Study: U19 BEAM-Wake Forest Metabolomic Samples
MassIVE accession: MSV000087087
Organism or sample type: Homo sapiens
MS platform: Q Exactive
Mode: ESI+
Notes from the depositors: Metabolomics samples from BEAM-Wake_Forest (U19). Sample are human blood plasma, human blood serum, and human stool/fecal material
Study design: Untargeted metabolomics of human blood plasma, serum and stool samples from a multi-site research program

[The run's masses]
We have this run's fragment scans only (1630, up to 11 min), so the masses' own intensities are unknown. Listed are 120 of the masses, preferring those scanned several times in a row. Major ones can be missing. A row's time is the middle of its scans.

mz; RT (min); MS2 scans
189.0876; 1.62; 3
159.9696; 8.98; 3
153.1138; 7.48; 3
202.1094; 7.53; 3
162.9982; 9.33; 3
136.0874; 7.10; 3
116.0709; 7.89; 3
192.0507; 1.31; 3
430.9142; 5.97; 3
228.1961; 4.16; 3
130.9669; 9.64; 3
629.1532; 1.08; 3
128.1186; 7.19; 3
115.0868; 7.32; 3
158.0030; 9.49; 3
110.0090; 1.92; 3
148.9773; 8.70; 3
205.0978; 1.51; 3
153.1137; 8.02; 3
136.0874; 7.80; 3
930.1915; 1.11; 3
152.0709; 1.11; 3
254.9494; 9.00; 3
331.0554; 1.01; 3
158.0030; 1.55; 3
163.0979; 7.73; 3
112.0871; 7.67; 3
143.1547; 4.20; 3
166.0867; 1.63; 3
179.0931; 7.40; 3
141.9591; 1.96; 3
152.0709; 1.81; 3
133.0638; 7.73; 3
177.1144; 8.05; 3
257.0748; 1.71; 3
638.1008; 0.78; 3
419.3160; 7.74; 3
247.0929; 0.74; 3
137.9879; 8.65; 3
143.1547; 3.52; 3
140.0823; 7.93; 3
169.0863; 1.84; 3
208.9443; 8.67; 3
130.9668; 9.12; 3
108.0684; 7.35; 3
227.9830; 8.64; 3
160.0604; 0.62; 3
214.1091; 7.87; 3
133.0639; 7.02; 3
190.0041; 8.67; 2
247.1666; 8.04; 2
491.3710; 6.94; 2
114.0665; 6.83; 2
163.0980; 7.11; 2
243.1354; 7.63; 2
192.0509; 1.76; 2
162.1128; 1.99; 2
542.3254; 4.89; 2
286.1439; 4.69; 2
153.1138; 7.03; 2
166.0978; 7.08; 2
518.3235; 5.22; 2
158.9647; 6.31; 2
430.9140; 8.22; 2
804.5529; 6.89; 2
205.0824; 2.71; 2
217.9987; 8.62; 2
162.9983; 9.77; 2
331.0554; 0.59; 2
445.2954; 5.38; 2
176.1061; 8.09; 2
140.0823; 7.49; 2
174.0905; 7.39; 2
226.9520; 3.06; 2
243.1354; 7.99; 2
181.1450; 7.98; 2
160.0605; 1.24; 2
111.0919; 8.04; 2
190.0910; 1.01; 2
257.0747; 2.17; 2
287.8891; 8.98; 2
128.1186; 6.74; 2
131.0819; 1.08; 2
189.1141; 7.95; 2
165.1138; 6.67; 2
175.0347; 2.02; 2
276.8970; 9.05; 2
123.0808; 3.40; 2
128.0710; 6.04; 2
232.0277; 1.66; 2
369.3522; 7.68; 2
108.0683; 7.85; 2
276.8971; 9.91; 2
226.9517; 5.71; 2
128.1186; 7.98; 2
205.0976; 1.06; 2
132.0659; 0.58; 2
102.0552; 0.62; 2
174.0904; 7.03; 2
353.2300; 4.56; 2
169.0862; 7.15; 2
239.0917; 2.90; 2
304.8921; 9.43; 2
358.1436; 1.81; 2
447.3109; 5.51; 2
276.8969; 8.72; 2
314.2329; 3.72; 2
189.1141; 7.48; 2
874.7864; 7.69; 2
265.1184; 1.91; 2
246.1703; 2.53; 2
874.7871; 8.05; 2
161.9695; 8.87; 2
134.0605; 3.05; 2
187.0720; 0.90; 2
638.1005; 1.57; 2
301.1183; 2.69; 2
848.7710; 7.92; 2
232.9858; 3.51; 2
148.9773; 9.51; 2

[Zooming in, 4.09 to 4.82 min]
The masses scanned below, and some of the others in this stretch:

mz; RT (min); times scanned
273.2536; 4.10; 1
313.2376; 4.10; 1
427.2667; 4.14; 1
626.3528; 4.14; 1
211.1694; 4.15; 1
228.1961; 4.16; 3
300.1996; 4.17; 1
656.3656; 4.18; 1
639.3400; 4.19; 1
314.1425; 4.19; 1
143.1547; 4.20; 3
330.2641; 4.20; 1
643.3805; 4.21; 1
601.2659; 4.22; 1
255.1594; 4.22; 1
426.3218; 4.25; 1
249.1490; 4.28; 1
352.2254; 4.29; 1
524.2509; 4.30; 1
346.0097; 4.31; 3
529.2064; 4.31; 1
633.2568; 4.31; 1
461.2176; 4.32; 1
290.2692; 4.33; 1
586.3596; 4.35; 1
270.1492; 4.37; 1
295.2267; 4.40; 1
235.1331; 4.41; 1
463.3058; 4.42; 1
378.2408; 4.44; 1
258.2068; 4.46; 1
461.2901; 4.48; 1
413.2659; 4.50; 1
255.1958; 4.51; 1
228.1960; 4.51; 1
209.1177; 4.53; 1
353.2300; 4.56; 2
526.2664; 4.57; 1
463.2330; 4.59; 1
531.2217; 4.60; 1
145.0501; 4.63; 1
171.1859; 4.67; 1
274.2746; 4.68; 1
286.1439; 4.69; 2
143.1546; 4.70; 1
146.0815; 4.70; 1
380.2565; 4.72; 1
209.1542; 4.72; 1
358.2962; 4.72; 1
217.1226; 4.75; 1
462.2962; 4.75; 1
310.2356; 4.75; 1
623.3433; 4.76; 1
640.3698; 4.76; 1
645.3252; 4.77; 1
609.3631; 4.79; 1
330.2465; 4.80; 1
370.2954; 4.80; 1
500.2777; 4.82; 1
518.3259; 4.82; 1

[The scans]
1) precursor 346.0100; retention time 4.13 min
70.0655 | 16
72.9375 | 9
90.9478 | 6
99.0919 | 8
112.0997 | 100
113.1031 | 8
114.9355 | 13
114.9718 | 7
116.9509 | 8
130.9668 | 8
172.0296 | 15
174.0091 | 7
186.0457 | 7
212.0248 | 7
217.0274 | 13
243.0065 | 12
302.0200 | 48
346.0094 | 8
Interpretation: Probably not a sample metabolite as such: iron adduct ion, FeC10H14N2O8+. A better scan would help confirm this. Estimated probability 0.70.

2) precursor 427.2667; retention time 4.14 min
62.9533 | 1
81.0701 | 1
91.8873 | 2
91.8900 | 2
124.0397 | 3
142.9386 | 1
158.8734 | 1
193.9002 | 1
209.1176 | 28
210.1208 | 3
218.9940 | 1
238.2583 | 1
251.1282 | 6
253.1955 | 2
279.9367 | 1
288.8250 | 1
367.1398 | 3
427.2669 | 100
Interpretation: Likely formula C21H40O7 ([M+Na]+, ion C21H40NaO7+). This ion alone may not settle the call. Estimated probability 0.88.
Peak assignments:
m/z 81.0701 C6H9+
m/z 209.1176 C12H17O3+
m/z 253.1955 C19H25+
m/z 427.2669 C21H40NaO7+ precursor

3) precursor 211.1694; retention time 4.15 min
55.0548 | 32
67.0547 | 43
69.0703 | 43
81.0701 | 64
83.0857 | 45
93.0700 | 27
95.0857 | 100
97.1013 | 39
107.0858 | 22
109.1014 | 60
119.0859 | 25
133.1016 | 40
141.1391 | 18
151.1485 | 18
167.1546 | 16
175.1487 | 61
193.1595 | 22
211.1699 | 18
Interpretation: Likely the lipid FA 13:1;O (C13H24O3, [M+H-H2O]+). Estimated probability 0.73.
Peak assignments:
m/z 55.0548 C4H7+ loss of C9H16O2
m/z 67.0547 C5H7+ loss of C8H16O2
m/z 69.0703 C5H9+ loss of C8H14O2
m/z 81.0701 C6H9+ loss of C7H14O2
m/z 83.0857 C6H11+ loss of C7H12O2
m/z 93.0700 C7H9+ loss of C6H14O2
m/z 95.0857 C7H11+ loss of C6H12O2
m/z 97.1013 C7H13+ loss of C6H10O2
m/z 107.0858 C8H11+ loss of C5H12O2
m/z 109.1014 C8H13+ loss of C5H10O2
m/z 133.1016 C10H13+
m/z 151.1485 C11H19+ loss of C2H4O2
m/z 175.1487 C13H19+ loss of 2 H2O
m/z 193.1595 C13H21O+ loss of H2O
m/z 211.1699 C13H23O2+ precursor

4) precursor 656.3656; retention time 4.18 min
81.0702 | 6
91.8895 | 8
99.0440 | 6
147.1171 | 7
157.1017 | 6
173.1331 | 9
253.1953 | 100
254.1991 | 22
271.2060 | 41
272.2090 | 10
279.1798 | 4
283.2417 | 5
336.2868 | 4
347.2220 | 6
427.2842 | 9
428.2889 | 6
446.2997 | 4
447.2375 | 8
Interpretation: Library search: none. No confident formula. By mass alone: 173.1331 C13H17+, 157.1017 C12H13+, 147.1171 C11H15+, 99.0440 C5H7O2+, 81.0702 C6H9+.

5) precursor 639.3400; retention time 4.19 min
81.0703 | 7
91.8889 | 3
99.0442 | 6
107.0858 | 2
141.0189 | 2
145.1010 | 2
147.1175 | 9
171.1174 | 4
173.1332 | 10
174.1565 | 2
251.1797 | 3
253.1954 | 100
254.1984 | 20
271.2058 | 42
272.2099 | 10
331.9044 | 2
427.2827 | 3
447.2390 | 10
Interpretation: Tentative composition C34H47N4O8+. This ion alone may not settle the call. Estimated probability 0.65.
Peak assignments:
m/z 81.0703 C6H9+
m/z 99.0442 C5H7O2+
m/z 147.1175 C11H15+
m/z 173.1332 C13H17+
m/z 253.1954 C19H25+
m/z 271.2058 C19H27O+

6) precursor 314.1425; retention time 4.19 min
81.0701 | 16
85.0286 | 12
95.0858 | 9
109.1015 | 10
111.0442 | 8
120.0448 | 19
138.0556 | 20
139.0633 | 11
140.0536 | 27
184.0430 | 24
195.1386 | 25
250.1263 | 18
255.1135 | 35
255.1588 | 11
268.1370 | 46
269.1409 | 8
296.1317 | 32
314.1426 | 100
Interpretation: Tentative composition C15H24NO4S+. Estimated probability 0.70.
Peak assignments:
m/z 81.0701 C6H9+
m/z 85.0286 C4H5O2+
m/z 95.0858 C7H11+
m/z 109.1015 C8H13+
m/z 111.0442 C6H7O2+
m/z 120.0448 C7H6NO+ loss of C8H18O3S
m/z 138.0556 C7H8NO2+ loss of C8H16O2S
m/z 139.0633 C7H9NO2+•
m/z 140.0536 C7H10NS+ loss of C8H14O4
m/z 184.0430 C8H10NO2S+ loss of C7H14O2
m/z 195.1386 C12H19O2+ loss of C3H5NO2S
m/z 250.1263 C14H20NOS+ loss of CH2O2 + H2O
m/z 255.1588 C14H23O4+ loss of CHNS
m/z 268.1370 C14H22NO2S+ loss of CH2O2
m/z 296.1317 C15H22NO3S+ loss of H2O
m/z 314.1426 C15H24NO4S+ precursor

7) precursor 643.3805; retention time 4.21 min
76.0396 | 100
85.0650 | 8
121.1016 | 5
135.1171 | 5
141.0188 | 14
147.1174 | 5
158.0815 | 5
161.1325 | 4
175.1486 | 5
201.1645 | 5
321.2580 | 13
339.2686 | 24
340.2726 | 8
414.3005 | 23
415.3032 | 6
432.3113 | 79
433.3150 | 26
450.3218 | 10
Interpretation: [M+NH4]+ of C32H51NO11; a weak lead is Glycochenodeoxycholic acid 3-glucuronide, CC(CCC(=O)NCC(=O)O)C1CCC2C3C(O)CC4CC(OC5OC(C(=O)O)C(O)C(O)C5O)CCC4(C)C3CCC12C or something close to it. Estimated probability 0.53. Class: Steroids and steroid derivatives.
Peak assignments:
m/z 76.0396 C2H6NO2+
m/z 85.0650 C5H9O+
m/z 121.1016 C9H13+
m/z 135.1171 C10H15+
m/z 141.0188 C6H5O4+
m/z 147.1174 C11H15+
m/z 158.0815 C7H12NO3+
m/z 161.1325 C12H17+
m/z 175.1486 C13H19+
m/z 201.1645 C15H21+
m/z 321.2580 C24H33+
m/z 339.2686 C24H35O+
m/z 414.3005 C26H40NO3+
m/z 432.3113 C26H42NO4+
m/z 450.3218 C26H44NO5+ loss of C6H11NO6
Structure candidates for C32H51NO11 [M+NH4]+, most likely first:
Glycochenodeoxycholic acid 3-glucuronide, CC(CCC(=O)NCC(=O)O)C1CCC2C3C(O)CC4CC(OC5OC(C(=O)O)C(O)C(O)C5O)CCC4(C)C3CCC12C 33%
none of these 67%

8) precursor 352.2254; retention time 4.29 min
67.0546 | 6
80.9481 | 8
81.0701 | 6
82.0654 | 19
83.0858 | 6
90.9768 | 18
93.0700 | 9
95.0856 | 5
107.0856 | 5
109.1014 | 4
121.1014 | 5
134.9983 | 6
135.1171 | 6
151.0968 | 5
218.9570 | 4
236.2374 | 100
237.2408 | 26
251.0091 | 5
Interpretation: Composition C16H35NO5P+; not identified further. Much of the strong signal is not assigned to this ion.

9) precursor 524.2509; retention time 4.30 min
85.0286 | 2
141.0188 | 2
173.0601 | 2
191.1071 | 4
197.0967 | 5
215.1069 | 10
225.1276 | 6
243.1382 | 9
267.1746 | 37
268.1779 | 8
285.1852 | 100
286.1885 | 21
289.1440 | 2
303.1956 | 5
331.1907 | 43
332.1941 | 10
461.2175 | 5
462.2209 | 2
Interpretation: Likely formula C26H34O10 ([M+NH4]+, ion C26H38NO10+). Estimated probability 0.89.
Peak assignments:
m/z 197.0967 C14H13O+
m/z 215.1069 C14H15O2+
m/z 225.1276 C16H17O+
m/z 243.1382 C16H19O2+
m/z 267.1746 C19H23O+
m/z 285.1852 C19H25O2+
m/z 303.1956 C19H27O3+
m/z 331.1907 C20H27O4+ loss of C6H11NO6
m/z 461.2175 C25H33O8+ loss of CH5NO2

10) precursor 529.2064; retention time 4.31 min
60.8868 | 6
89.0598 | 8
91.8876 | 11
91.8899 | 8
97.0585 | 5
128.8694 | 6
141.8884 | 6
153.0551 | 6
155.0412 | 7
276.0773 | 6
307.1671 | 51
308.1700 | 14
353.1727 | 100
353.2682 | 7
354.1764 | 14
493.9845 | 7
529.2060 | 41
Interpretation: Comes out with scan 9, and together they fit one molecule, C26H34O10, as [M+NH4]+ there and [M+Na]+ here. Going by this scan only: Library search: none. Tentative formulas, best first: C27H30N4NaO6+ 0.08. By mass alone: 153.0551 C8H9O3+, 89.0598 C4H9O2+.

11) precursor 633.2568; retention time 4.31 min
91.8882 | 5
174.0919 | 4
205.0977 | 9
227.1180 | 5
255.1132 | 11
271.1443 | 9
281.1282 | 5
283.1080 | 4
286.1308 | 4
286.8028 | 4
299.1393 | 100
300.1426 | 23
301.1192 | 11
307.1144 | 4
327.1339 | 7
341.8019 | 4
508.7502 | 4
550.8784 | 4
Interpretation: Tentative composition C33H37N4O9+. This spectrum alone may not be enough to confirm it. Estimated probability 0.75.
Peak assignments:
m/z 174.0919 C11H12NO+
m/z 205.0977 C11H13N2O2+
m/z 227.1180 C14H15N2O+
m/z 255.1132 C15H15N2O2+
m/z 271.1443 C16H19N2O2+
m/z 281.1282 C17H17N2O2+
m/z 299.1393 C17H19N2O3+
m/z 301.1192 C16H17N2O4+
m/z 327.1339 C18H19N2O4+

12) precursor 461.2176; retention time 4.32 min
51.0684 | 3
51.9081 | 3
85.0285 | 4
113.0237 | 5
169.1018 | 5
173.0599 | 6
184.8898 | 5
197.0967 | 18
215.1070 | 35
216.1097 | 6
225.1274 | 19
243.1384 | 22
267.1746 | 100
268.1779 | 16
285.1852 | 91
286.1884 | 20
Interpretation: Likely formula C25H32O8 ([M+H]+, ion C25H33O8+). Estimated probability 0.87.
Peak assignments:
m/z 113.0237 C5H5O3+
m/z 169.1018 C13H13+
m/z 173.0599 C11H9O2+
m/z 197.0967 C14H13O+
m/z 215.1070 C14H15O2+
m/z 225.1274 C16H17O+
m/z 243.1384 C16H19O2+
m/z 267.1746 C19H23O+ loss of C6H10O7
m/z 285.1852 C19H25O2+ loss of C6H8O6

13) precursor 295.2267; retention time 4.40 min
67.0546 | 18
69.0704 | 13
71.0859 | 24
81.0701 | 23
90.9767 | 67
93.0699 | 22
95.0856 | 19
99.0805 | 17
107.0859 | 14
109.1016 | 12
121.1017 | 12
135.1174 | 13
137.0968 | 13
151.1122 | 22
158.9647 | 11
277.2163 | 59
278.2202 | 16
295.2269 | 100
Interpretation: Likely formula C18H30O3 ([M+H]+, ion C18H31O3+). Estimated probability 0.83.
Peak assignments:
m/z 67.0546 C5H7+
m/z 69.0704 C5H9+
m/z 71.0859 C5H11+
m/z 81.0701 C6H9+
m/z 93.0699 C7H9+
m/z 95.0856 C7H11+
m/z 99.0805 C6H11O+ loss of C12H20O2
m/z 107.0859 C8H11+ loss of C10H20O3
m/z 109.1016 C8H13+ loss of C10H18O3
m/z 121.1017 C9H13+ loss of C9H18O3
m/z 135.1174 C10H15+ loss of C8H16O3
m/z 137.0968 C9H13O+ loss of C9H18O2
m/z 151.1122 C10H15O+ loss of C8H16O2
m/z 277.2163 C18H29O2+ loss of H2O
m/z 295.2269 C18H31O3+ precursor

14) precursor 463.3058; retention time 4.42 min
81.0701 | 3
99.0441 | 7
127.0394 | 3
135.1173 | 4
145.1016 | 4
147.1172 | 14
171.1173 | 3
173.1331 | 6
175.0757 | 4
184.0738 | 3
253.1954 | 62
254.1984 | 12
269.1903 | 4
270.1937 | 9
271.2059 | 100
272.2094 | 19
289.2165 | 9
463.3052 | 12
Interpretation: Likely formula C27H42O6 ([M+H]+, ion C27H43O6+). Estimated probability 0.82.
Peak assignments:
m/z 99.0441 C5H7O2+
m/z 147.1172 C11H15+
m/z 173.1331 C13H17+
m/z 253.1954 C19H25+
m/z 269.1903 C19H25O+ loss of C8H18O5
m/z 271.2059 C19H27O+ loss of C8H16O5
m/z 289.2165 C19H29O2+ loss of C8H14O4
m/z 463.3052 C27H43O6+ precursor

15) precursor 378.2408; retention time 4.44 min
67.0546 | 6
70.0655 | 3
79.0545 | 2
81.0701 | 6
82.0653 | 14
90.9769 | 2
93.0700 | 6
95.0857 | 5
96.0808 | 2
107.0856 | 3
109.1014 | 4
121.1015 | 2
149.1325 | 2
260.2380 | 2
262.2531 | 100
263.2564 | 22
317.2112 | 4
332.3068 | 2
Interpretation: Composition C18H37NO5P+; not identified further. Much of the strong signal is not assigned to this ion.

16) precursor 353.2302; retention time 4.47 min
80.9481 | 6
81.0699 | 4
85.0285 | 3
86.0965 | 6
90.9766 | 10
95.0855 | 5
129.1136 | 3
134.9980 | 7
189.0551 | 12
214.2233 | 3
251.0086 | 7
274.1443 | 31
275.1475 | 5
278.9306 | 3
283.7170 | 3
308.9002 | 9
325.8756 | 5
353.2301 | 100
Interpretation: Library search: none. No confident formula. By mass alone: 129.1136 C5H13N4+, 95.0855 C7H11+, 86.0965 C5H12N+, 85.0285 C4H5O2+, 81.0699 C6H9+.

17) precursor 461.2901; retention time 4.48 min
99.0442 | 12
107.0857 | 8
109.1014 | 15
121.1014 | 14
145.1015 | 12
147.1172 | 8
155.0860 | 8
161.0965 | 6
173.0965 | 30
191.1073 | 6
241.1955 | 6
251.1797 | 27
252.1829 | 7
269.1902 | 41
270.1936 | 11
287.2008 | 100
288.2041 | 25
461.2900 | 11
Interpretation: Tentative composition C27H41O6+. Estimated probability 0.69. Class: Steroids and steroid derivatives.
Peak assignments:
m/z 99.0442 C5H7O2+
m/z 107.0857 C8H11+
m/z 109.1014 C8H13+
m/z 121.1014 C9H13+
m/z 145.1015 C11H13+
m/z 147.1172 C11H15+
m/z 155.0860 C12H11+
m/z 161.0965 C11H13O+
m/z 173.0965 C12H13O+
m/z 191.1073 C12H15O2+
m/z 241.1955 C18H25+
m/z 251.1797 C19H23+
m/z 269.1902 C19H25O+ loss of C8H16O5
m/z 287.2008 C19H27O2+ loss of C8H14O4
m/z 461.2900 C27H41O6+ precursor

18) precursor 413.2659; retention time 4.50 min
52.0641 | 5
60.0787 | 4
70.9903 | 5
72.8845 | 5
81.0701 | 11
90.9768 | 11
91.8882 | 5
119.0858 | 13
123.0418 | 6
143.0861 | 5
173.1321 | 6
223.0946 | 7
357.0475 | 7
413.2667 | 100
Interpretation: Tentative composition C24H38NaO4+. A better scan would help confirm this. Estimated probability 0.83.
Peak assignments:
m/z 81.0701 C6H9+
m/z 119.0858 C9H11+
m/z 123.0418 C5H8NaO2+
m/z 143.0861 C11H11+
m/z 173.1321 C13H17+
m/z 223.0946 C10H16NaO4+ loss of C14H22
m/z 413.2667 C24H38NaO4+ precursor
Structure candidates for C24H38O4 [M+Na]+, most likely first:
3a,7k-chenodeoxy-cholic-acid, CC(CCC(=O)O)C1CCC2C3C(=O)CC4CC(O)CCC4(C)C3CCC12C 15%
3beta,6beta-Dihydroxychol-4-en-24-oic Acid, CC(CCC(=O)O)C1CCC2C3CC(O)C4=CC(O)CCC4(C)C3CCC12C 3%
none of these 82%

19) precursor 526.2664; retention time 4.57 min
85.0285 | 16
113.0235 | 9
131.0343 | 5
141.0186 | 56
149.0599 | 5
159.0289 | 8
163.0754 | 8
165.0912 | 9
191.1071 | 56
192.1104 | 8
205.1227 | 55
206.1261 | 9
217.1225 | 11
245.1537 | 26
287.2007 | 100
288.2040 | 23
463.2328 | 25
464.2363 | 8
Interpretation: Likely formula C26H36O10 ([M+NH4]+, ion C26H40NO10+). Estimated probability 0.88.
Peak assignments:
m/z 85.0285 C4H5O2+
m/z 113.0235 C5H5O3+
m/z 131.0343 C5H7O4+
m/z 141.0186 C6H5O4+
m/z 149.0599 C9H9O2+
m/z 159.0289 C6H7O5+
m/z 163.0754 C10H11O2+
m/z 165.0912 C10H13O2+
m/z 191.1071 C12H15O2+
m/z 205.1227 C13H17O2+
m/z 217.1225 C14H17O2+
m/z 245.1537 C16H21O2+
m/z 287.2007 C19H27O2+
m/z 463.2328 C25H35O8+ loss of CH5NO2

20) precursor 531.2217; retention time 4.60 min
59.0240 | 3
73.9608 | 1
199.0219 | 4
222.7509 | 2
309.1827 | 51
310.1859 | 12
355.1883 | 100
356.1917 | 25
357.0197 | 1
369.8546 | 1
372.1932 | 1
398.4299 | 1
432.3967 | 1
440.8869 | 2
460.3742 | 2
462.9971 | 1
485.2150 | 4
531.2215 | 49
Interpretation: Comes out with scan 19, and together they fit one molecule, C26H36O10, as [M+NH4]+ there and [M+Na]+ here. The ion is then C26H36NaO10+.
Peak assignments:
m/z 199.0219 C6H8NaO6+
m/z 309.1827 C19H26NaO2+
m/z 355.1883 C20H28NaO4+ loss of C6H8O6
m/z 485.2150 C25H34NaO8+ loss of CH2O2
m/z 531.2215 C26H36NaO10+ precursor

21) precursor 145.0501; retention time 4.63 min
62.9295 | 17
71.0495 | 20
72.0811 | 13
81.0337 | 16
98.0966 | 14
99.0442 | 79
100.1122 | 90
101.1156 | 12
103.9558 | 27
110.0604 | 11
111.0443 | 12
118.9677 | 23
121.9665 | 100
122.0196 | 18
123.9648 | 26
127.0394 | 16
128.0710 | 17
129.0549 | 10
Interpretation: Composition C6H9O4+; not identified further. Much of the strong signal is not assigned to this ion.

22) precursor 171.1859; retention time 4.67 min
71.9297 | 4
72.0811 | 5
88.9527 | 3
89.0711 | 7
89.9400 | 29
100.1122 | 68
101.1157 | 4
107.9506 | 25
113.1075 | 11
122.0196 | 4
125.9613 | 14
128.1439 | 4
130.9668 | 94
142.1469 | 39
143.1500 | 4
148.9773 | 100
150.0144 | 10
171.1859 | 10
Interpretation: Composition C10H23N2+; not identified further. A better scan would help confirm this. Much of the strong signal is not assigned to this ion.

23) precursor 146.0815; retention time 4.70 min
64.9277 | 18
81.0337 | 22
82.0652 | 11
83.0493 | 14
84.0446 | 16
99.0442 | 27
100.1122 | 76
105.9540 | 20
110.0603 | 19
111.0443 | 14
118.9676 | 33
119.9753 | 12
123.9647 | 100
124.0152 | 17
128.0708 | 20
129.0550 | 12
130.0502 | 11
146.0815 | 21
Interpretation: Composition C6H12NO3+; not identified further. This ion alone may not settle the call. Much of the strong signal is not assigned to this ion.

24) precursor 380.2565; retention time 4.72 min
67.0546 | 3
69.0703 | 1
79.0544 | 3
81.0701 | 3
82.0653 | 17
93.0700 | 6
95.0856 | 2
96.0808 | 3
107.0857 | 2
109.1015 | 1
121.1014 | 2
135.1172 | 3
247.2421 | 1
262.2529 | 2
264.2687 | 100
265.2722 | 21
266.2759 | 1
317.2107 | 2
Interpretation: Likely the lipid SPBP 18:1;O2 (C18H38NO5P, [M+H]+). Much of the strong signal is not assigned to this ion.

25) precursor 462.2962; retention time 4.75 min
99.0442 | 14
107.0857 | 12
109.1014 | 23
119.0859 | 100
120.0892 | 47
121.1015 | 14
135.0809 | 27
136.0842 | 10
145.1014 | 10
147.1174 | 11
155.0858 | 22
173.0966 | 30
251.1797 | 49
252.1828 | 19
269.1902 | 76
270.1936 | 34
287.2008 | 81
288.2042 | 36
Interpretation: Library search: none. Tentative formulas, best first: C25H40N3O5+ 0.13. By mass alone: 155.0858 C12H11+, 147.1174 C11H15+, 145.1014 C11H13+, 135.0809 C9H11O+, 121.1015 C9H13+, 119.0859 C9H11+, 109.1014 C8H13+, 107.0857 C8H11+, 99.0442 C5H7O2+.

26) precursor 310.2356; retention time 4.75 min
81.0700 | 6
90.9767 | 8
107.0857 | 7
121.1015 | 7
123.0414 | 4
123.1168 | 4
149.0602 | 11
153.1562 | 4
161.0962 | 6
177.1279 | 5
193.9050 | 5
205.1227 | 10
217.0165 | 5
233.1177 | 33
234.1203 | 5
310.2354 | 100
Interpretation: Composition C16H33NNaO3+; not identified further. This ion alone may not settle the call.

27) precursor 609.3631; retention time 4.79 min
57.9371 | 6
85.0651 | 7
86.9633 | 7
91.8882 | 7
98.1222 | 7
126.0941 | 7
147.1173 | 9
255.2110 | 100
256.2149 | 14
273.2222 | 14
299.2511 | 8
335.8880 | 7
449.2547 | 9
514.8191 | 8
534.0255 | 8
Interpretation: Tentative composition C33H53O10+. A better scan would help confirm this. Estimated probability 0.79.
Peak assignments:
m/z 85.0651 C5H9O+
m/z 147.1173 C11H15+
m/z 255.2110 C19H27+
m/z 273.2222 C19H29O+
m/z 449.2547 C25H37O7+ loss of C8H16O3

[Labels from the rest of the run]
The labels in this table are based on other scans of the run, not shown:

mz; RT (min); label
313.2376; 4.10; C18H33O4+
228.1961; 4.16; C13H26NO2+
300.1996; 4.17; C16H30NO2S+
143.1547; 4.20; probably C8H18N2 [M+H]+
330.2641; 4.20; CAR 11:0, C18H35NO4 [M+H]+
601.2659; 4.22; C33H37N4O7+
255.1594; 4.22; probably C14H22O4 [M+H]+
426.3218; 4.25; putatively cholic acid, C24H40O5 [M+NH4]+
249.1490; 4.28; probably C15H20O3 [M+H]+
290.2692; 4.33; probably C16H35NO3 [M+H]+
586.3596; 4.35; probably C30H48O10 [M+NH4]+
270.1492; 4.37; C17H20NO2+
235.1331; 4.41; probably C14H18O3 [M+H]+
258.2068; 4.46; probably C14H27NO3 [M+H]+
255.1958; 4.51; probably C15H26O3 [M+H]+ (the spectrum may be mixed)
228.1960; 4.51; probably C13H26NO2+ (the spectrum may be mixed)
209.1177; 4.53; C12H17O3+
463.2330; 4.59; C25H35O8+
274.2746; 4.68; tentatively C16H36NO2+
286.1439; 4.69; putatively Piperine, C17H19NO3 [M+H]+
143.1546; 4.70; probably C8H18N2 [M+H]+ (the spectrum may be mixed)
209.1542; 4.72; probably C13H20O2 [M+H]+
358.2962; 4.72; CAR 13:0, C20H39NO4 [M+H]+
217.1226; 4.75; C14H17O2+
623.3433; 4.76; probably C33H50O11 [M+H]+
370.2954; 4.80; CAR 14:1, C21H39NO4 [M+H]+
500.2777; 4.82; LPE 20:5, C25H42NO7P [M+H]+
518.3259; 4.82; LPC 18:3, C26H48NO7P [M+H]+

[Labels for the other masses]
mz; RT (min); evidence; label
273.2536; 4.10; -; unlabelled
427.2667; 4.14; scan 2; probably C21H40O7 [M+Na]+
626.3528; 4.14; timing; probably [M+H]+ of the molecule that gives 643.3805 (tentatively Glycochenodeoxycholic acid 3-glucuronide or an isomer)
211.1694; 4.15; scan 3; likely FA 13:1;O, C13H24O3 [M+H-H2O]+
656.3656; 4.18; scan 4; unlabelled
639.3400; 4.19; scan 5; tentatively C34H47N4O8+
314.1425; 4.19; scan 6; tentatively C15H24NO4S+
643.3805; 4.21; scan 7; tentatively Glycochenodeoxycholic acid 3-glucuronide or an isomer, C32H51NO11 [M+NH4]+
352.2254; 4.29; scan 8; probably C16H35NO5P+ (the spectrum may be mixed)
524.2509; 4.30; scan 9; probably C26H34O10 [M+NH4]+
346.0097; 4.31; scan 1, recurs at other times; probably an iron adduct ion (perhaps background, or a peak's tail)
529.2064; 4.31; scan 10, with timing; probably [M+Na]+ of the molecule that gives 524.2509 (C26H34O10)
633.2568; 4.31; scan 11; tentatively C33H37N4O9+
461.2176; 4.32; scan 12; probably C25H32O8 [M+H]+
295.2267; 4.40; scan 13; probably C18H30O3 [M+H]+
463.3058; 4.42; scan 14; probably C27H42O6 [M+H]+
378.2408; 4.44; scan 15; probably C18H37NO5P+ (the spectrum may be mixed)
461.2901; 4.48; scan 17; tentatively C27H41O6+
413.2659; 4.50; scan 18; tentatively C24H38NaO4+
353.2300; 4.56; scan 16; unlabelled
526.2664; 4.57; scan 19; probably C26H36O10 [M+NH4]+
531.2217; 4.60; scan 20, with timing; probably [M+Na]+ of the molecule that gives 526.2664 (C26H36O10)
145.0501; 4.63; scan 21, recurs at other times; probably C6H9O4+ (the spectrum may be mixed) (perhaps background, or a peak's tail)
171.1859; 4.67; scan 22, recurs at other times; probably C10H23N2+ (the spectrum may be mixed) (perhaps background, or a peak's tail)
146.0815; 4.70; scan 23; probably C6H12NO3+ (the spectrum may be mixed)
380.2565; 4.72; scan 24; likely SPBP 18:1;O2, C18H38NO5P [M+H]+ (the spectrum may be mixed)
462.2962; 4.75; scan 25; unlabelled
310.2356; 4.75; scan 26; probably C16H33NNaO3+
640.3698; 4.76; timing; probably [M+NH4]+ of the molecule that gives 623.3433 (C33H50O11)
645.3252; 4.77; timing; probably [M+Na]+ of the molecule that gives 623.3433 (C33H50O11)
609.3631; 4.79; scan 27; tentatively C33H53O10+
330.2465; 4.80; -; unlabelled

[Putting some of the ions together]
- At 4.21 min, 2 masses probably come from one molecule, tentatively Glycochenodeoxycholic acid 3-glucuronide or an isomer (C32H51NO11): 643.3805 [M+NH4]+ and 626.3528 [M+H]+.
- At 4.30 min, 2 masses probably come from one molecule, C26H34O10: 524.2509 [M+NH4]+ and 529.2064 [M+Na]+.
- At 4.57 min, 2 masses probably come from one molecule, C26H36O10: 526.2664 [M+NH4]+ and 531.2217 [M+Na]+.
- At 4.76 min, 3 masses probably come from one molecule, C33H50O11: 623.3433 [M+H]+, 645.3252 [M+Na]+ and 640.3698 [M+NH4]+.